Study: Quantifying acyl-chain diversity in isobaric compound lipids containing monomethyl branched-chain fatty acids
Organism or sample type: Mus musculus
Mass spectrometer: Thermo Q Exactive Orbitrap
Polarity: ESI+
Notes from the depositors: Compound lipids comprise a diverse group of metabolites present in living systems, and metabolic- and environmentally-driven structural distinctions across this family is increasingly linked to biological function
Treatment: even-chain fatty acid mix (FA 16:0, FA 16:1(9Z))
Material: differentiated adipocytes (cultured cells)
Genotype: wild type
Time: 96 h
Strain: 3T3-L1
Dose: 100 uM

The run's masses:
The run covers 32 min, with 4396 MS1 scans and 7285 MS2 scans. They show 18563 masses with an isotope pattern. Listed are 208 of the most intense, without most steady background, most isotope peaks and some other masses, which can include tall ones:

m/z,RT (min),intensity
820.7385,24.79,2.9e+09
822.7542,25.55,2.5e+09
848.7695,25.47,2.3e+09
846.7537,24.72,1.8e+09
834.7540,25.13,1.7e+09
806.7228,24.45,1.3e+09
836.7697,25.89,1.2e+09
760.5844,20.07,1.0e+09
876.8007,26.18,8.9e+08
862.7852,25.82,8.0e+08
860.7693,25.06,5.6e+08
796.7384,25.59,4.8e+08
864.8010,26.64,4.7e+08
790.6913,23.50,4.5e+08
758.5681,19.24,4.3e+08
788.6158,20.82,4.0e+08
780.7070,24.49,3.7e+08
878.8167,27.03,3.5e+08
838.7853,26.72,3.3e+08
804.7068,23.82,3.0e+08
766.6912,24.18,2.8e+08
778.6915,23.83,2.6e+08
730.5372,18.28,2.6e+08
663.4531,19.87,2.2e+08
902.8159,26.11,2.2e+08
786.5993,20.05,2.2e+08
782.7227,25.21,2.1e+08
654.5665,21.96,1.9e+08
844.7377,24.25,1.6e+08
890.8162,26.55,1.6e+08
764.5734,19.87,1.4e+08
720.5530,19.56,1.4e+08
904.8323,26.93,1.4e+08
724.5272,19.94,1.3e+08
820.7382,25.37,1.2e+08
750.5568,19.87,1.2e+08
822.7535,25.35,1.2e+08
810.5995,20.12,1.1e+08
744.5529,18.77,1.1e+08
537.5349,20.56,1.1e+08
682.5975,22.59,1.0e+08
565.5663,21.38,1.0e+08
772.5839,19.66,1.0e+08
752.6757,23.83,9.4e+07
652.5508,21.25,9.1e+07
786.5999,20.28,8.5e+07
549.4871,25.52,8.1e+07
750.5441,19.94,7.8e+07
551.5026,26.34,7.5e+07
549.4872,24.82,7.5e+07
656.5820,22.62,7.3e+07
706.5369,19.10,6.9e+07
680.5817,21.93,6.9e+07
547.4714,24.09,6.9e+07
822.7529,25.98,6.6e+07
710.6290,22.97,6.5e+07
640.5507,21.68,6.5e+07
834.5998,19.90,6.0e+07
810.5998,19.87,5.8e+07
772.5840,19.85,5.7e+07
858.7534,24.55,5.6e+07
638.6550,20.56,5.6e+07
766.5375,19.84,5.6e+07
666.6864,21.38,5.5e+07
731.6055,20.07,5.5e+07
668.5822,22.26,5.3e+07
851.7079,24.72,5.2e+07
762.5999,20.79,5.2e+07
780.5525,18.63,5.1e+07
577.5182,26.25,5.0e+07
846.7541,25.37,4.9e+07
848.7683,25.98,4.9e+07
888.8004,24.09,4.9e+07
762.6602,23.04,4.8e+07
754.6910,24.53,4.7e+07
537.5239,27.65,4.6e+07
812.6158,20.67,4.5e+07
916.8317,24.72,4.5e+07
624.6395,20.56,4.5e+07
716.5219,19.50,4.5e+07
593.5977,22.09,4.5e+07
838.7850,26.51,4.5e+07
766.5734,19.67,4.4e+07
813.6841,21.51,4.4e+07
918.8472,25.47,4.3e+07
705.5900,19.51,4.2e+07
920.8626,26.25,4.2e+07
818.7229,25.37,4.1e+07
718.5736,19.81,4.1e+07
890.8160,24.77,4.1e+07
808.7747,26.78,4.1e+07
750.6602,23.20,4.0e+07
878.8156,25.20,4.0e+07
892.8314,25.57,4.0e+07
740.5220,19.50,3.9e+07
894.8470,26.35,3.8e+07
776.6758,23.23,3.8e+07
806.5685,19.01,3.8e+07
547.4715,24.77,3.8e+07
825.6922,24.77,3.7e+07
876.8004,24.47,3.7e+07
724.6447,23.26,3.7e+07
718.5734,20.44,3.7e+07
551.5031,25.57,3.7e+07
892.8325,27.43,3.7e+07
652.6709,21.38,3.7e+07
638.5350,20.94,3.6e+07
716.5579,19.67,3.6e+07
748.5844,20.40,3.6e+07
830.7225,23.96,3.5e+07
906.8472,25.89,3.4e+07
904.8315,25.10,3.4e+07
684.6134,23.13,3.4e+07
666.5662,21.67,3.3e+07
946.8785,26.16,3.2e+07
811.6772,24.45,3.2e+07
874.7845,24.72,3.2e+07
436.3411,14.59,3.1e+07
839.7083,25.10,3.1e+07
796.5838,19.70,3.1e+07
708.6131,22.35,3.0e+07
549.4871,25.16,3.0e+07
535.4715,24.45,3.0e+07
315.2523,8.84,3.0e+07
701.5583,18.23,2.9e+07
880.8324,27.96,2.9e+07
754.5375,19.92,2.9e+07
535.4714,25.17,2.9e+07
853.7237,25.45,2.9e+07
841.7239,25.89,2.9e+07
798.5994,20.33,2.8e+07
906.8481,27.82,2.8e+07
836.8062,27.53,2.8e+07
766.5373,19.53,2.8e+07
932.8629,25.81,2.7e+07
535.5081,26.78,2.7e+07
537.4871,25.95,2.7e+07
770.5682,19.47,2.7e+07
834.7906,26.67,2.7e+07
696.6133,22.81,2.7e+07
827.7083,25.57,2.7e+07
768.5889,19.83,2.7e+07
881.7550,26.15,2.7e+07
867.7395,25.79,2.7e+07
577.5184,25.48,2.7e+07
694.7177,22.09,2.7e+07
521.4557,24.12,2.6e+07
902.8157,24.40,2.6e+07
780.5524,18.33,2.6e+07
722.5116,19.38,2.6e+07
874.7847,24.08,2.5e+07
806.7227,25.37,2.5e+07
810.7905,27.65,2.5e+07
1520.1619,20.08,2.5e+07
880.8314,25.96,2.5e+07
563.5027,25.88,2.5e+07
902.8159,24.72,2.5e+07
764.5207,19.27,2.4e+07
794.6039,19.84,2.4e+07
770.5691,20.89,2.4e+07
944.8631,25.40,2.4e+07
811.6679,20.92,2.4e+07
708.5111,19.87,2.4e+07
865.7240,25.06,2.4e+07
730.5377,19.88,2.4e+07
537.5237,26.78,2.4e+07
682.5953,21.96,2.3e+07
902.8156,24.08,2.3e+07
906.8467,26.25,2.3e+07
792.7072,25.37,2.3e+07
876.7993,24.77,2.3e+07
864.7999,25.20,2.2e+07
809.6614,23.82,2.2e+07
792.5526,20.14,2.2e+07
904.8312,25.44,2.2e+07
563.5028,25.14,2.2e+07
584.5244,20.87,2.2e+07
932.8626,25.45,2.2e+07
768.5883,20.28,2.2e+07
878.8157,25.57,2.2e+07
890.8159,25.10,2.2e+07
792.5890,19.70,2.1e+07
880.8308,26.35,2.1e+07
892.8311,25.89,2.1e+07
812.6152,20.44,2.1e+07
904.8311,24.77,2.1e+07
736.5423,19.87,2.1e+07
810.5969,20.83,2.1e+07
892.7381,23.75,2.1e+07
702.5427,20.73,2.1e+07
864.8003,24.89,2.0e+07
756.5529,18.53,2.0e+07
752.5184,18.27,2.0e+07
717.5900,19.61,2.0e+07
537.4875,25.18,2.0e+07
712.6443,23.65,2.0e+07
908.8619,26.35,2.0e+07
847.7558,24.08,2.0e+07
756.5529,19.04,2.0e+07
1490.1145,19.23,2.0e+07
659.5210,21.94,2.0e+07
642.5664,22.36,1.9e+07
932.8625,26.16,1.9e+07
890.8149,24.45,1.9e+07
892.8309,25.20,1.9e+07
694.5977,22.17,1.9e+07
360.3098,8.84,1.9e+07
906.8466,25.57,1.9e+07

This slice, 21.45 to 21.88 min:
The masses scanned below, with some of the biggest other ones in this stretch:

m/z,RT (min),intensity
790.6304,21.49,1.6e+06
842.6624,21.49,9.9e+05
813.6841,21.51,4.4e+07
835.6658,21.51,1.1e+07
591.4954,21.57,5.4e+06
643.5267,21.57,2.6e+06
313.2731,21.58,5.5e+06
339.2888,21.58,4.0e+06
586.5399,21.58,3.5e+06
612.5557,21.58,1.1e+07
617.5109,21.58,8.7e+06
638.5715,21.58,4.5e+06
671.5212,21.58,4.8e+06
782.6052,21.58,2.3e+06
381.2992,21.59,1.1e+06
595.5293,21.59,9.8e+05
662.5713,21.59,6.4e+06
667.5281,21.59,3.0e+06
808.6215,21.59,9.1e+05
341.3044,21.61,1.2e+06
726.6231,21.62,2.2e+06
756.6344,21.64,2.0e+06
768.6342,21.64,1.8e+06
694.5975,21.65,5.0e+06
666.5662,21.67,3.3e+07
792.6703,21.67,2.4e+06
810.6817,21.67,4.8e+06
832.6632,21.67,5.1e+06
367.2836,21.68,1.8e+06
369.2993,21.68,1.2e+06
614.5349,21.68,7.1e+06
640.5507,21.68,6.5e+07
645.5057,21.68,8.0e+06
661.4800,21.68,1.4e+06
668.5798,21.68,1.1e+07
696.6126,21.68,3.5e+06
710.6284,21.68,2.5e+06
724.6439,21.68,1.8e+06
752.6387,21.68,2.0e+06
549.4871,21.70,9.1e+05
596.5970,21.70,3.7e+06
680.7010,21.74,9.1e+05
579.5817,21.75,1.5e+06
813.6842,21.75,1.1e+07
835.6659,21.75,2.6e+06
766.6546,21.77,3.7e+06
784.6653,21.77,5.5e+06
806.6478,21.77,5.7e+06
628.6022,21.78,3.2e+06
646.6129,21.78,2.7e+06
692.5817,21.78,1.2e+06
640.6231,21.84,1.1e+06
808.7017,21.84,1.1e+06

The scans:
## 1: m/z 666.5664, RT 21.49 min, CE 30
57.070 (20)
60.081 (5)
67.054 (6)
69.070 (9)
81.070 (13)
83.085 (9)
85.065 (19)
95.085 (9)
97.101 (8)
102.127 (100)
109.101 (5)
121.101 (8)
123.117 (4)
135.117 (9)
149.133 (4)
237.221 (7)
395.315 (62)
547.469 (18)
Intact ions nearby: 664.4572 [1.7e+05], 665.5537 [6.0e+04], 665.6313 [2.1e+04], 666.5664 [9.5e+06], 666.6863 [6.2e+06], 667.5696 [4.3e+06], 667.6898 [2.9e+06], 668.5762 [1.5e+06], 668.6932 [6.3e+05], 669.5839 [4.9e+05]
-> Composition C40H76NO6+; not identified further. (p = 0.95). Class: Glycerolipids.
Fragment ions: 547.469 C35H63O4+; 395.315 C24H43O4+; 237.221 C16H29O+; 149.133 C11H17+; 135.117 C10H15+; 123.117 C9H15+; 121.101 C9H13+; 109.101 C8H13+; 97.101 C7H13+; 95.085 C7H11+; 85.065 C5H9O+; 83.085 C6H11+; 81.070 C6H9+; 69.070 C5H9+; 67.054 C5H7+; 57.070 C4H9+

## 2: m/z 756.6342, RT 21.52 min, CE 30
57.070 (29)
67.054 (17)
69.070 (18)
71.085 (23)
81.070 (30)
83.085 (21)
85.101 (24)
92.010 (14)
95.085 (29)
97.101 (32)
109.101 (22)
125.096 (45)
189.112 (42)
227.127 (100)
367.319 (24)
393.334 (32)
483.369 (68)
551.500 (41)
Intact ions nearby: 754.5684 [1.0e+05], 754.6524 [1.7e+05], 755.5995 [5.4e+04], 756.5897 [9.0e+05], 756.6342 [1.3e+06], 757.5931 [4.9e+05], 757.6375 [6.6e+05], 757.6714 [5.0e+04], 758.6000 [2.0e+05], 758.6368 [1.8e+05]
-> Ion C44H86NO8+, likely [M+NH4]+ of C44H82O8; structure open. (p = 0.97). Class: Glycerolipids.
Fragment ions: 393.334 C25H45O3+; 367.319 C23H43O3+; 227.127 C12H19O4+; 189.112 C9H17O4+; 125.096 C8H13O+; 109.101 C8H13+; 97.101 C7H13+; 95.085 C7H11+; 85.101 C6H13+; 83.085 C6H11+; 81.070 C6H9+; 71.085 C5H11+; 69.070 C5H9+; 67.054 C5H7+; 57.070 C4H9+
Structure candidates for C44H82O8 [M+NH4]+, most likely first: 0.05 CCCCCCCCCCCCCCCC(=O)OCC(COC(=O)CCCCCCCCCCCCCCC)OC(=O)CC(C)CCC(C)C(=O)O; 0.95 none of these

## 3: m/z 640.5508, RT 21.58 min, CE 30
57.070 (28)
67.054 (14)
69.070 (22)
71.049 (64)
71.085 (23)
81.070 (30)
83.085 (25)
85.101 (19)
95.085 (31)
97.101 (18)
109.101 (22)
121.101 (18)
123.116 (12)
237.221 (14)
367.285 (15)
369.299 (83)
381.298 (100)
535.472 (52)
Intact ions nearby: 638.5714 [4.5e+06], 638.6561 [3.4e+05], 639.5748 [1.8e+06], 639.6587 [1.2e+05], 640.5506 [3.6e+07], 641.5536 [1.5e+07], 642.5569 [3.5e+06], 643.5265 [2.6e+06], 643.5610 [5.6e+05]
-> Best ion formula, uncertain: C38H74NO6+.
Fragment ions: 535.472 C34H63O4+; 381.298 C23H41O4+; 369.299 C22H41O4+; 237.221 C16H29O+; 123.116 C9H15+; 121.101 C9H13+; 109.101 C8H13+; 97.101 C7H13+; 95.085 C7H11+; 85.101 C6H13+; 83.085 C6H11+; 81.070 C6H9+; 71.085 C5H11+; 71.049 C4H7O+; 69.070 C5H9+; 67.054 C5H7+; 57.070 C4H9+

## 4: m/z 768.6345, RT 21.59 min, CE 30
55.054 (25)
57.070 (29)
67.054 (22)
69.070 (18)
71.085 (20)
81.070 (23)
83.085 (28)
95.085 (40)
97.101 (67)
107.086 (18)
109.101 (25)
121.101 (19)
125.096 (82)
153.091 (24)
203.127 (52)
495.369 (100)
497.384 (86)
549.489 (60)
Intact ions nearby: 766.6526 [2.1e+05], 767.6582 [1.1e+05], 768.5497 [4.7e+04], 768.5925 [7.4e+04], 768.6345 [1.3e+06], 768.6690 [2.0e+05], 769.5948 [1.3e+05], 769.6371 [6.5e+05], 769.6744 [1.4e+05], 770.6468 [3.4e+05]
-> Low-mass fragments fit 153.091 C9H13O2+, 125.096 C8H13O+, 121.101 C9H13+, 109.101 C8H13+, 107.086 C8H11+, 97.101 C7H13+, 95.085 C7H11+, 83.085 C6H11+, 81.070 C6H9+, 71.085 C5H11+, 69.070 C5H9+, 67.054 C5H7+, 57.070 C4H9+, 55.054 C4H7+.

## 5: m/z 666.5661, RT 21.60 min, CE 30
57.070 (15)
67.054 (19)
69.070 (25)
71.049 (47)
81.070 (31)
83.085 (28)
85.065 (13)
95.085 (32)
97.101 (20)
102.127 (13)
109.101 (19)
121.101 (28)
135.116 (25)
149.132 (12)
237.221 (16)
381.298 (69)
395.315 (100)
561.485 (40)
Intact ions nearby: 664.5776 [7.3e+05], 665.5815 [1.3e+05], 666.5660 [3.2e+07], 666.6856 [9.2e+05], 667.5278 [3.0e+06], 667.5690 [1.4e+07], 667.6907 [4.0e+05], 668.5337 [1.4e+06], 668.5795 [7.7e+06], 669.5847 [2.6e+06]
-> Composition C40H76NO6+; not identified further. (p = 0.98). Class: Glycerolipids.
Fragment ions: 561.485 C36H65O4+; 395.315 C24H43O4+; 381.298 C23H41O4+; 237.221 C16H29O+; 149.132 C11H17+; 135.116 C10H15+; 121.101 C9H13+; 109.101 C8H13+; 97.101 C7H13+; 95.085 C7H11+; 85.065 C5H9O+; 83.085 C6H11+; 81.070 C6H9+; 71.049 C4H7O+; 69.070 C5H9+; 67.054 C5H7+; 57.070 C4H9+

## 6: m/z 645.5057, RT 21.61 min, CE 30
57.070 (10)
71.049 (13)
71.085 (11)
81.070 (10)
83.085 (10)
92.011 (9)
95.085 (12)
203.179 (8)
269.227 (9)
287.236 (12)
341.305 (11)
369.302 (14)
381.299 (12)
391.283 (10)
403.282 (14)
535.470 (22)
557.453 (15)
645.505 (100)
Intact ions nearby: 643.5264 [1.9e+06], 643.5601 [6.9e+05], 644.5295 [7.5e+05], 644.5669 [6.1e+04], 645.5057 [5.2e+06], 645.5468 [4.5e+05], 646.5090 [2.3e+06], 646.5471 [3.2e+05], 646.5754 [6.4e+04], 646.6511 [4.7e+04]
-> Elutes with scan 3, and together they fit one molecule, C38H70O6, as [M+NH4]+ there and [M+Na]+ here. The ion is then C38H70NaO6+.
Fragment ions: 645.505 precursor; 535.470 C34H63O4+; 403.282 C23H40NaO4+; 391.283 C24H39O4+; 381.299 C23H41O4+; 287.236 C20H31O+; 203.179 C15H23+; 95.085 C7H11+; 83.085 C6H11+; 81.070 C6H9+; 71.085 C5H11+; 71.049 C4H7O+; 57.070 C4H9+

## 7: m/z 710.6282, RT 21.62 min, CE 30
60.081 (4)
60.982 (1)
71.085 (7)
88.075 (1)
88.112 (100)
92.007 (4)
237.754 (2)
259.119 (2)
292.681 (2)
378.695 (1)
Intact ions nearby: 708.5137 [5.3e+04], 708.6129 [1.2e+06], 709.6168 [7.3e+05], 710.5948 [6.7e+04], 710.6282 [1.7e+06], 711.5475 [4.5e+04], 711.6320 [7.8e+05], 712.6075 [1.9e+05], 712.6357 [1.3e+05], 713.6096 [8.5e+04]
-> Precursor ion composition C43H84NO6+; no structure assigned.
Fragment ions: 71.085 C5H11+

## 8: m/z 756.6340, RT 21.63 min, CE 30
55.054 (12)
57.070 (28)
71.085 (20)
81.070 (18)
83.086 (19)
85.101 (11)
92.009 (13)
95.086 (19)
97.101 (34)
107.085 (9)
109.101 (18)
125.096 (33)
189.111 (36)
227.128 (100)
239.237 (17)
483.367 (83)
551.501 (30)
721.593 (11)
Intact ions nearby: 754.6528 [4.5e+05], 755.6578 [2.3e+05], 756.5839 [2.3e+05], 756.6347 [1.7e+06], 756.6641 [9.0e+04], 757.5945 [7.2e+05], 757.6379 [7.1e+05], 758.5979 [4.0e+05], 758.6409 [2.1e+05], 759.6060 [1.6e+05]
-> Ion C44H86NO8+, likely [M+NH4]+ of C44H82O8; structure open. (p = 0.98). Class: Glycerolipids.
Fragment ions: 551.501 C35H67O4+; 483.367 C28H51O6+; 239.237 C16H31O+; 227.128 C12H19O4+; 189.111 C9H17O4+; 125.096 C8H13O+; 109.101 C8H13+; 107.085 C8H11+; 97.101 C7H13+; 95.086 C7H11+; 85.101 C6H13+; 83.086 C6H11+; 81.070 C6H9+; 71.085 C5H11+; 57.070 C4H9+; 55.054 C4H7+
Structure candidates for C44H82O8 [M+NH4]+, most likely first: 0.05 CCCCCCCCCCCCCCCC(=O)OCC(COC(=O)CCCCCCCCCCCCCCC)OC(=O)CC(C)CCC(C)C(=O)O; 0.95 none of these

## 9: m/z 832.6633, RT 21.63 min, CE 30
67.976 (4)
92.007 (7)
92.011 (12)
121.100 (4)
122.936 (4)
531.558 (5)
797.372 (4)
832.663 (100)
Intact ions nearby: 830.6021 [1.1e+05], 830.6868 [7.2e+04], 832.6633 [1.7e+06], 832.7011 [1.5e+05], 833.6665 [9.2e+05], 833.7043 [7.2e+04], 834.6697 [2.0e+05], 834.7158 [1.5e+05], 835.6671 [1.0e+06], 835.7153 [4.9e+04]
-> Composition C48H91NNaO8+; not identified further. This ion alone may not settle the call.

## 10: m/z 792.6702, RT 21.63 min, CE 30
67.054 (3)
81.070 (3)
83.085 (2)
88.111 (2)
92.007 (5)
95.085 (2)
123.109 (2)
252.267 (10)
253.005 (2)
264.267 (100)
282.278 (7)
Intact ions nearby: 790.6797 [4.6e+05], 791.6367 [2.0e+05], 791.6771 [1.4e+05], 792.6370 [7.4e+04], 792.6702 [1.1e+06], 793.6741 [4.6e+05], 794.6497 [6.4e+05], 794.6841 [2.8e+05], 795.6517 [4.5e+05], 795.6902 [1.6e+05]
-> Likely the lipid HexCer 42:2;O2 (C48H91NO8, [M+H-H2O]+). (p = 0.80).
Fragment ions: 282.278 C18H36NO+; 264.267 C18H34N+; 252.267 C17H34N+

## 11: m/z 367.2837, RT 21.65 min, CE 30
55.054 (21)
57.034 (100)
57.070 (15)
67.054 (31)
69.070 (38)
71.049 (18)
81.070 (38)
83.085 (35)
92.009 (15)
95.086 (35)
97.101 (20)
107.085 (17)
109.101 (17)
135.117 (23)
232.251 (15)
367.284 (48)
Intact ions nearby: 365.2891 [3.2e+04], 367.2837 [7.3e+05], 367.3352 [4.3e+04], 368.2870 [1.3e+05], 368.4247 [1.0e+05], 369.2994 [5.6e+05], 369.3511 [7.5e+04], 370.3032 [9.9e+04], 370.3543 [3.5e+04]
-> Composition C22H39O4+; not identified further. (p = 1.00).
Fragment ions: 367.284 precursor; 135.117 C10H15+; 109.101 C8H13+; 107.085 C8H11+; 97.101 C7H13+; 95.086 C7H11+; 83.085 C6H11+; 81.070 C6H9+; 71.049 C4H7O+; 69.070 C5H9+; 67.054 C5H7+; 57.070 C4H9+; 57.034 C3H5O+; 55.054 C4H7+

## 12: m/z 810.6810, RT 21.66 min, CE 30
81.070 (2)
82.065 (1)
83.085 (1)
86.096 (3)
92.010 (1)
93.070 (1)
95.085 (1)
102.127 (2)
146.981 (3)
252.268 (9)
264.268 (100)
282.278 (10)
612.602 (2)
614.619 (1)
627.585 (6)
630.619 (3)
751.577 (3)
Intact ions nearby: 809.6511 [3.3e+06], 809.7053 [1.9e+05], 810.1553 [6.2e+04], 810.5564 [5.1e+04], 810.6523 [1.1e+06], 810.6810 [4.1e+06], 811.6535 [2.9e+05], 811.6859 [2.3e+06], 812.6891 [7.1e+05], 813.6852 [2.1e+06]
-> HexCer 18:1;O2/24:1, C48H91NO8, [M+H]+; hexosylceramide by its class-specific fragments.
Fragment ions: 282.278 C18H36NO+; 264.268 C18H34N+; 252.268 C17H34N+

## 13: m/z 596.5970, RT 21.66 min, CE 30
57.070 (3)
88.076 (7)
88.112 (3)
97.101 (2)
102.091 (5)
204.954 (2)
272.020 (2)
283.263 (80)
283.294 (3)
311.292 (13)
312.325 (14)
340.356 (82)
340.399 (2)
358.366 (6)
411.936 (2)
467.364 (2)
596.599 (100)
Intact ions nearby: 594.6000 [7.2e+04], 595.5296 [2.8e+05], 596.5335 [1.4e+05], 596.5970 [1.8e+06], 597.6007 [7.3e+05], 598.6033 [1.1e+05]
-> Composition C38H78NO3+; not identified further. (p = 0.98).
Fragment ions: 596.599 precursor; 358.366 C22H48NO2+; 340.356 C22H46NO+; 312.325 C20H42NO+; 283.263 C18H35O2+

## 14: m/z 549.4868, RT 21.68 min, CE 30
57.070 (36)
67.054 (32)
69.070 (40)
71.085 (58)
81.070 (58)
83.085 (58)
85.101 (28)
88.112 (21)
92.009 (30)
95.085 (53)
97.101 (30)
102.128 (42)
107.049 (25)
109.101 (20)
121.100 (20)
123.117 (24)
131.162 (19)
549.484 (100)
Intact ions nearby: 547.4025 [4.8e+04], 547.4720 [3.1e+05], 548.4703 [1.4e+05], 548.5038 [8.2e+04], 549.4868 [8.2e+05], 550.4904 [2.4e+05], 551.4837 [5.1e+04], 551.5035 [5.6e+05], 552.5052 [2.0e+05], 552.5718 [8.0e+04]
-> Ion C35H65O4+, likely [M+H-H2O]+ of C35H66O5; structure open. (p = 0.92). Class: Glycerolipids.
Fragment ions: 549.484 precursor; 123.117 C9H15+; 121.100 C9H13+; 109.101 C8H13+; 107.049 C7H7O+; 97.101 C7H13+; 95.085 C7H11+; 85.101 C6H13+; 83.085 C6H11+; 81.070 C6H9+; 71.085 C5H11+; 69.070 C5H9+; 67.054 C5H7+; 57.070 C4H9+

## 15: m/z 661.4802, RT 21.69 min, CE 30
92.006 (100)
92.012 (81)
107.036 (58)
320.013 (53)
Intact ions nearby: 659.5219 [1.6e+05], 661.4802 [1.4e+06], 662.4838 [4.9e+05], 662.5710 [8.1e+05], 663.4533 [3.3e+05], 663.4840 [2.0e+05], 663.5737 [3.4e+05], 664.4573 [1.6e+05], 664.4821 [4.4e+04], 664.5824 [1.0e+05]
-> Elutes with scan 3, and the two masses fit one molecule, C38H70O6, as [M+NH4]+ there and [M+K]+ here. That would make the ion C38H70KO6+.

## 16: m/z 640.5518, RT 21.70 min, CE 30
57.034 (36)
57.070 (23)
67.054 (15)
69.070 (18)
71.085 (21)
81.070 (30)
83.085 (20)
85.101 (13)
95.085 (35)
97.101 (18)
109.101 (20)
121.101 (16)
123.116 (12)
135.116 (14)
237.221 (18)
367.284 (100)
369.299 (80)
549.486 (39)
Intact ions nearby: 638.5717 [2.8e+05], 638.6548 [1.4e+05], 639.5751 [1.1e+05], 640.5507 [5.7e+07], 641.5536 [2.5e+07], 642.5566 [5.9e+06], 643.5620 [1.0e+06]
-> Best ion formula, uncertain: C38H74NO6+.
Fragment ions: 549.486 C35H65O4+ loss of C3H9NO2; 369.299 C22H41O4+; 367.284 C22H39O4+; 237.221 C16H29O+; 135.116 C10H15+; 123.116 C9H15+; 121.101 C9H13+; 109.101 C8H13+; 97.101 C7H13+; 95.085 C7H11+; 85.101 C6H13+; 83.085 C6H11+; 81.070 C6H9+; 71.085 C5H11+; 69.070 C5H9+; 67.054 C5H7+; 57.070 C4H9+; 57.034 C3H5O+

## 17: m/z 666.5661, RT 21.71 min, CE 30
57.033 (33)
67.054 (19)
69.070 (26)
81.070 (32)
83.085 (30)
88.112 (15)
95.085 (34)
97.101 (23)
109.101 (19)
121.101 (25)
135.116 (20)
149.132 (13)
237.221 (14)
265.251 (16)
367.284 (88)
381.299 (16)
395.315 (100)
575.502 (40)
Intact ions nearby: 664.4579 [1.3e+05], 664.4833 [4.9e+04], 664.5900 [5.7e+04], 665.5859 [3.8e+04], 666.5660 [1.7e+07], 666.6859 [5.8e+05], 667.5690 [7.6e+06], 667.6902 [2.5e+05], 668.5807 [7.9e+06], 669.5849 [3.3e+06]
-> Composition C40H76NO6+; not identified further. (p = 0.98). Class: Glycerolipids.
Fragment ions: 575.502 C37H67O4+ loss of C3H9NO2; 395.315 C24H43O4+; 381.299 C23H41O4+; 367.284 C22H39O4+; 265.251 C18H33O+; 237.221 C16H29O+; 149.132 C11H17+; 135.116 C10H15+; 121.101 C9H13+; 109.101 C8H13+; 97.101 C7H13+; 95.085 C7H11+; 83.085 C6H11+; 81.070 C6H9+; 69.070 C5H9+; 67.054 C5H7+; 57.033 C3H5O+

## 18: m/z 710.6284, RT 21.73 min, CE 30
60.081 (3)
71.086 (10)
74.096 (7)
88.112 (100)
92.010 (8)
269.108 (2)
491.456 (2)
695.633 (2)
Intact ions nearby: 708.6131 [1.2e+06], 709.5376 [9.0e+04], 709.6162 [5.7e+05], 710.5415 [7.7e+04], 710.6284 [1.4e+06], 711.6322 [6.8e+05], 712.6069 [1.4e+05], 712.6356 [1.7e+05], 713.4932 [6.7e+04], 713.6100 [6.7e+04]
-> Formula only (level 4): ion C43H84NO6+; adduct uncertain.
Fragment ions: 71.086 C5H11+

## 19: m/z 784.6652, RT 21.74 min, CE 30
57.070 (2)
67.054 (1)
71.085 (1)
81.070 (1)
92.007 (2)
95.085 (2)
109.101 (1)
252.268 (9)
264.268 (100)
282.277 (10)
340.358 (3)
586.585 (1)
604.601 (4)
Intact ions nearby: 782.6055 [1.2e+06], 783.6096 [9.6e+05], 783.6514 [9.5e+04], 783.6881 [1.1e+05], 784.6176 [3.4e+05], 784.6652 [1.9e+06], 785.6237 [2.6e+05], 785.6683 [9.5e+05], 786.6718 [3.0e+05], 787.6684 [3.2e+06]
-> [M+H]+ of HexCer 18:1;O2/22:0, C46H89NO8 (rule-based lipid annotation).
Fragment ions: 604.601 C40H78NO2+; 264.268 C18H34N+; 252.268 C17H34N+

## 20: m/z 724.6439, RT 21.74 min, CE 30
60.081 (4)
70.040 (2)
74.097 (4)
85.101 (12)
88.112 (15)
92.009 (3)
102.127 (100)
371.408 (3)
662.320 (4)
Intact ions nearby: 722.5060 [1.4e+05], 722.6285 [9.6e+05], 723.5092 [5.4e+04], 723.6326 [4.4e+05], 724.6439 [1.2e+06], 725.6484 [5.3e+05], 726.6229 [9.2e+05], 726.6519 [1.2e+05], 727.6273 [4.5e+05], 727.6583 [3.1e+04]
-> Precursor ion composition C44H86NO6+; no structure assigned.
Fragment ions: 85.101 C6H13+

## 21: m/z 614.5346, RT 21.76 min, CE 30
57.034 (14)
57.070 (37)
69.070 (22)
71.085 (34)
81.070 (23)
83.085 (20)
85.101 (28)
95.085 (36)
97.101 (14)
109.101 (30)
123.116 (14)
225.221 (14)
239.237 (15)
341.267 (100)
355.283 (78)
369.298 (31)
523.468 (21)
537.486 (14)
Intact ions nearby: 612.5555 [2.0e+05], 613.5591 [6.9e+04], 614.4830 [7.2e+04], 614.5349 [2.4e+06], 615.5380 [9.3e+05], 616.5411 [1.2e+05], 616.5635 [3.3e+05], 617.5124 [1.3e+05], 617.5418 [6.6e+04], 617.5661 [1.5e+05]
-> Best ion formula, uncertain: C36H72NO6+.
Fragment ions: 537.486 C34H65O4+ loss of C2H7NO2; 369.298 C22H41O4+; 355.283 C21H39O4+; 341.267 C20H37O4+; 239.237 C16H31O+; 225.221 C15H29O+; 123.116 C9H15+; 109.101 C8H13+; 97.101 C7H13+; 95.085 C7H11+; 85.101 C6H13+; 83.085 C6H11+; 81.070 C6H9+; 71.085 C5H11+; 69.070 C5H9+; 57.070 C4H9+; 57.034 C3H5O+

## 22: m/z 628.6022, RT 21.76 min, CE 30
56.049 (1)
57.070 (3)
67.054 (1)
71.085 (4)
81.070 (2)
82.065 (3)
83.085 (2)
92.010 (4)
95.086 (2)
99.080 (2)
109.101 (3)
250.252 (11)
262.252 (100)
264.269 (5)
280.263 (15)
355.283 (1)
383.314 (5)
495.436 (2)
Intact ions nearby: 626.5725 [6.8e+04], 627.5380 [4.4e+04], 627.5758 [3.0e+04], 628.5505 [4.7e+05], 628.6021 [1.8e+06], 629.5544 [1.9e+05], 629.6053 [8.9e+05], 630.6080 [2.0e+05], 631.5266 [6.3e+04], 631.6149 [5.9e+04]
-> Tentatively the lipid Cer 42:3;O2 (C42H79NO3, [M+H-H2O]+). (p = 0.56).
Fragment ions: 280.263 C18H34NO+; 262.252 C18H32N+; 250.252 C17H32N+

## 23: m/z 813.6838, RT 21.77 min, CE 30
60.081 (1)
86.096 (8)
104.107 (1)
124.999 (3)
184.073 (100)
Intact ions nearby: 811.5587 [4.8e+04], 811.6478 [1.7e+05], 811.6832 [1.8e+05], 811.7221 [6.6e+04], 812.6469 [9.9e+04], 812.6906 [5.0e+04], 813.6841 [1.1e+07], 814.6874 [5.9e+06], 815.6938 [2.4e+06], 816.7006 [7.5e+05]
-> [M+H]+ of SM 42:2;O2, C47H93N2O6P (rule-based lipid annotation). Only the total of carbons and double bonds is known.
Fragment ions: 184.073 C5H15NO4P+; 86.096 C5H12N+

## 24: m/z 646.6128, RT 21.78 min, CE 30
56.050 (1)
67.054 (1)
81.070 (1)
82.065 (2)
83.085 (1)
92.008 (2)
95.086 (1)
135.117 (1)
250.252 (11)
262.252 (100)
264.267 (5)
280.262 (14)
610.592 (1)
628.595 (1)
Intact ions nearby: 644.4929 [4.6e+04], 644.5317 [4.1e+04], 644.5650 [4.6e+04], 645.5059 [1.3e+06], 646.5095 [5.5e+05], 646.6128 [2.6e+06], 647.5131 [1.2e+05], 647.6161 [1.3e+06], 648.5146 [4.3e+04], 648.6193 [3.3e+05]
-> Ion C42H80NO3+, likely [M+H]+ of C42H79NO3; structure open. (p = 0.98). Class: Fatty Acyls.
Fragment ions: 280.262 C18H34NO+; 264.267 C18H34N+; 262.252 C18H32N+; 250.252 C17H32N+

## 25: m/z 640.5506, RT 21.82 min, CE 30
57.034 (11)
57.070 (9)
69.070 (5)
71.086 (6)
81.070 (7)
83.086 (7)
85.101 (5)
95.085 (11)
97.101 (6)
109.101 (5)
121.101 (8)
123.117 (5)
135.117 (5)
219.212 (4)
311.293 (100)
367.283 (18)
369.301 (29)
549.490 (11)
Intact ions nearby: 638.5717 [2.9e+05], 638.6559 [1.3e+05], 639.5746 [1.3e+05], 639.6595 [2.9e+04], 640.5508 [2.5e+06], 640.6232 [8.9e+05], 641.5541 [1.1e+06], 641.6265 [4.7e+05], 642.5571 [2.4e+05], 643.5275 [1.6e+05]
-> Composition C38H74NO6+; not identified further. (p = 0.98). Class: Glycerolipids.
Fragment ions: 549.490 C38H63NO+•; 367.283 C22H39O4+; 311.293 C20H39O2+; 135.117 C10H15+; 123.117 C9H15+; 121.101 C9H13+; 109.101 C8H13+; 97.101 C7H13+; 95.085 C7H11+; 85.101 C6H13+; 83.086 C6H11+; 81.070 C6H9+; 71.086 C5H11+; 69.070 C5H9+; 57.070 C4H9+; 57.034 C3H5O+

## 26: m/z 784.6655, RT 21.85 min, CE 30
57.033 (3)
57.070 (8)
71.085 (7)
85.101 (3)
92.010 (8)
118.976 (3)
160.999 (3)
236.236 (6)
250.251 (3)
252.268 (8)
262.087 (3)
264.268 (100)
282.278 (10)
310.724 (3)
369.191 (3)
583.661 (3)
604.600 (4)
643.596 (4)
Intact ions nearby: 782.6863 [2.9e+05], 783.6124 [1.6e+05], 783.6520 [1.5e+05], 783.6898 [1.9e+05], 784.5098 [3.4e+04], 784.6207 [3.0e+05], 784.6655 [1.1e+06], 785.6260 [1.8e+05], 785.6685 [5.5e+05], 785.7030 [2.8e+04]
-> hexosylceramide; HexCer 18:1;O2/22:0; C46H89NO8; [M+H]+.
Fragment ions: 604.600 C40H78NO2+; 282.278 C18H36NO+; 264.268 C18H34N+; 252.268 C17H34N+; 236.236 C16H30N+; 71.085 C5H11+; 57.070 C4H9+

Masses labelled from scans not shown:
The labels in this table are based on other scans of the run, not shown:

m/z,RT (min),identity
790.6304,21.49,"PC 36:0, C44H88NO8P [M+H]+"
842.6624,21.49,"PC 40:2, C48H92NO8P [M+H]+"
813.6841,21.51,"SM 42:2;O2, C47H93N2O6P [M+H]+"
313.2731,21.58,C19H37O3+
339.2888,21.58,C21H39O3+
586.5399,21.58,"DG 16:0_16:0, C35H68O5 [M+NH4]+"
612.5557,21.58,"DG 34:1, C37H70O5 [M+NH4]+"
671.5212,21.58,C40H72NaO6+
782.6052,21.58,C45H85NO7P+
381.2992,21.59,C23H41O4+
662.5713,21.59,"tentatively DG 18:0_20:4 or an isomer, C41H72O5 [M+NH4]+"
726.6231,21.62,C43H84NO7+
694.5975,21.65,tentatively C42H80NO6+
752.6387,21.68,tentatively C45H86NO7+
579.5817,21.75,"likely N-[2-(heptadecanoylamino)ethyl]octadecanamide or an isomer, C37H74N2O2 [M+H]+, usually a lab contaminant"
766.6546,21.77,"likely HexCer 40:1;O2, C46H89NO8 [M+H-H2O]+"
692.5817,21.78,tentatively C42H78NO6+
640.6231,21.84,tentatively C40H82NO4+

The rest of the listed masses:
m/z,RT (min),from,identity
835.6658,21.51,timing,probably [M+Na]+ of the molecule that gives 813.6841 (SM 42:2;O2)
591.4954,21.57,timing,probably [M+Na]+ of the molecule that gives 586.5399 (DG 16:0_16:0)
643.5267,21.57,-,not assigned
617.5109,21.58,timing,probably [M+Na]+ of the molecule that gives 612.5557 (DG 34:1)
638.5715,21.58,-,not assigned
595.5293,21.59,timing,probably [M+H]+ of the molecule that gives 612.5557 (DG 34:1)
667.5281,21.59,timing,probably [M+Na]+ of the molecule that gives 662.5713 (tentatively DG 18:0_20:4 or an isomer)
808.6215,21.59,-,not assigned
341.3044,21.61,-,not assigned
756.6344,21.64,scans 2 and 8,probably C44H82O8 [M+NH4]+
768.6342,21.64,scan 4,not assigned
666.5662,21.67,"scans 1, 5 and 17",C40H76NO6+
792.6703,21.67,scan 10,"likely HexCer 42:2;O2, C48H91NO8 [M+H-H2O]+"
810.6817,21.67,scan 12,"HexCer 18:1;O2/24:1, C48H91NO8 [M+H]+"
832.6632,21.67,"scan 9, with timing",probably [M+Na]+ of the molecule that gives 810.6817 (HexCer 18:1;O2/24:1)
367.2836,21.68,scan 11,C22H39O4+
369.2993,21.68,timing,probably an in-source fragment of the molecule that gives 640.5507 (tentatively C38H70O6)
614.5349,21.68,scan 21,tentatively C36H72NO6+
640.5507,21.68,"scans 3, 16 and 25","tentatively C38H74NO6+, which with 645.5057, 661.4800 and 369.2993 fits [M+NH4]+ of C38H70O6"
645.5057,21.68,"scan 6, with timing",probably [M+Na]+ of the molecule that gives 640.5507 (tentatively C38H70O6)
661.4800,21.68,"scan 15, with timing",probably [M+K]+ of the molecule that gives 640.5507 (tentatively C38H70O6)
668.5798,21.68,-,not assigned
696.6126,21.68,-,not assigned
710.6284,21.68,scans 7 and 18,C43H84NO6+
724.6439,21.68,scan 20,C44H86NO6+
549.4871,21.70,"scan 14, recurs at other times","probably C35H66O5 [M+H-H2O]+ (perhaps background, or a peak's tail)"
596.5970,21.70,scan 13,C38H78NO3+
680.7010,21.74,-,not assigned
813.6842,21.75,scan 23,"SM 42:2;O2, C47H93N2O6P [M+H]+"
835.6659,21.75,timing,probably [M+Na]+ of the molecule that gives 813.6842 (SM 42:2;O2)
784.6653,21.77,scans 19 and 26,"HexCer 18:1;O2/22:0, C46H89NO8 [M+H]+"
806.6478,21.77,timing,probably [M+Na]+ of the molecule that gives 784.6653 (HexCer 18:1;O2/22:0)
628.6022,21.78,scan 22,"tentatively Cer 42:3;O2, C42H79NO3 [M+H-H2O]+"
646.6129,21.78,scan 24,probably C42H79NO3 [M+H]+
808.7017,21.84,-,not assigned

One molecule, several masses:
- At 21.51 min, 2 masses probably come from one molecule, SM 42:2;O2 (C47H93N2O6P): 813.6841 [M+H]+ and 835.6658 [M+Na]+.
- At 21.58 min, 3 masses probably come from one molecule, DG 34:1 (C37H70O5): 612.5557 [M+NH4]+, 595.5293 [M+H]+ and 617.5109 [M+Na]+.
- At 21.58 min, 2 masses probably come from one molecule, DG 16:0_16:0 (C35H68O5): 586.5399 [M+NH4]+ and 591.4954 [M+Na]+.
- At 21.59 min, 2 masses probably come from one molecule, tentatively DG 18:0_20:4 or an isomer (C41H72O5): 662.5713 [M+NH4]+ and 667.5281 [M+Na]+.
- At 21.67 min, 2 masses probably come from one molecule, HexCer 18:1;O2/24:1 (C48H91NO8): 810.6817 [M+H]+ and 832.6632 [M+Na]+.
- At 21.68 min, 4 masses probably come from one molecule, C38H70O6: 640.5507 [M+NH4]+, 645.5057 [M+Na]+, 661.4800 [M+K]+ and 369.2993 fragment.
- At 21.75 min, 2 masses probably come from one molecule, SM 42:2;O2 (C47H93N2O6P): 813.6842 [M+H]+ and 835.6659 [M+Na]+.
- At 21.77 min, 2 masses probably come from one molecule, HexCer 18:1;O2/22:0 (C46H89NO8): 784.6653 [M+H]+ and 806.6478 [M+Na]+.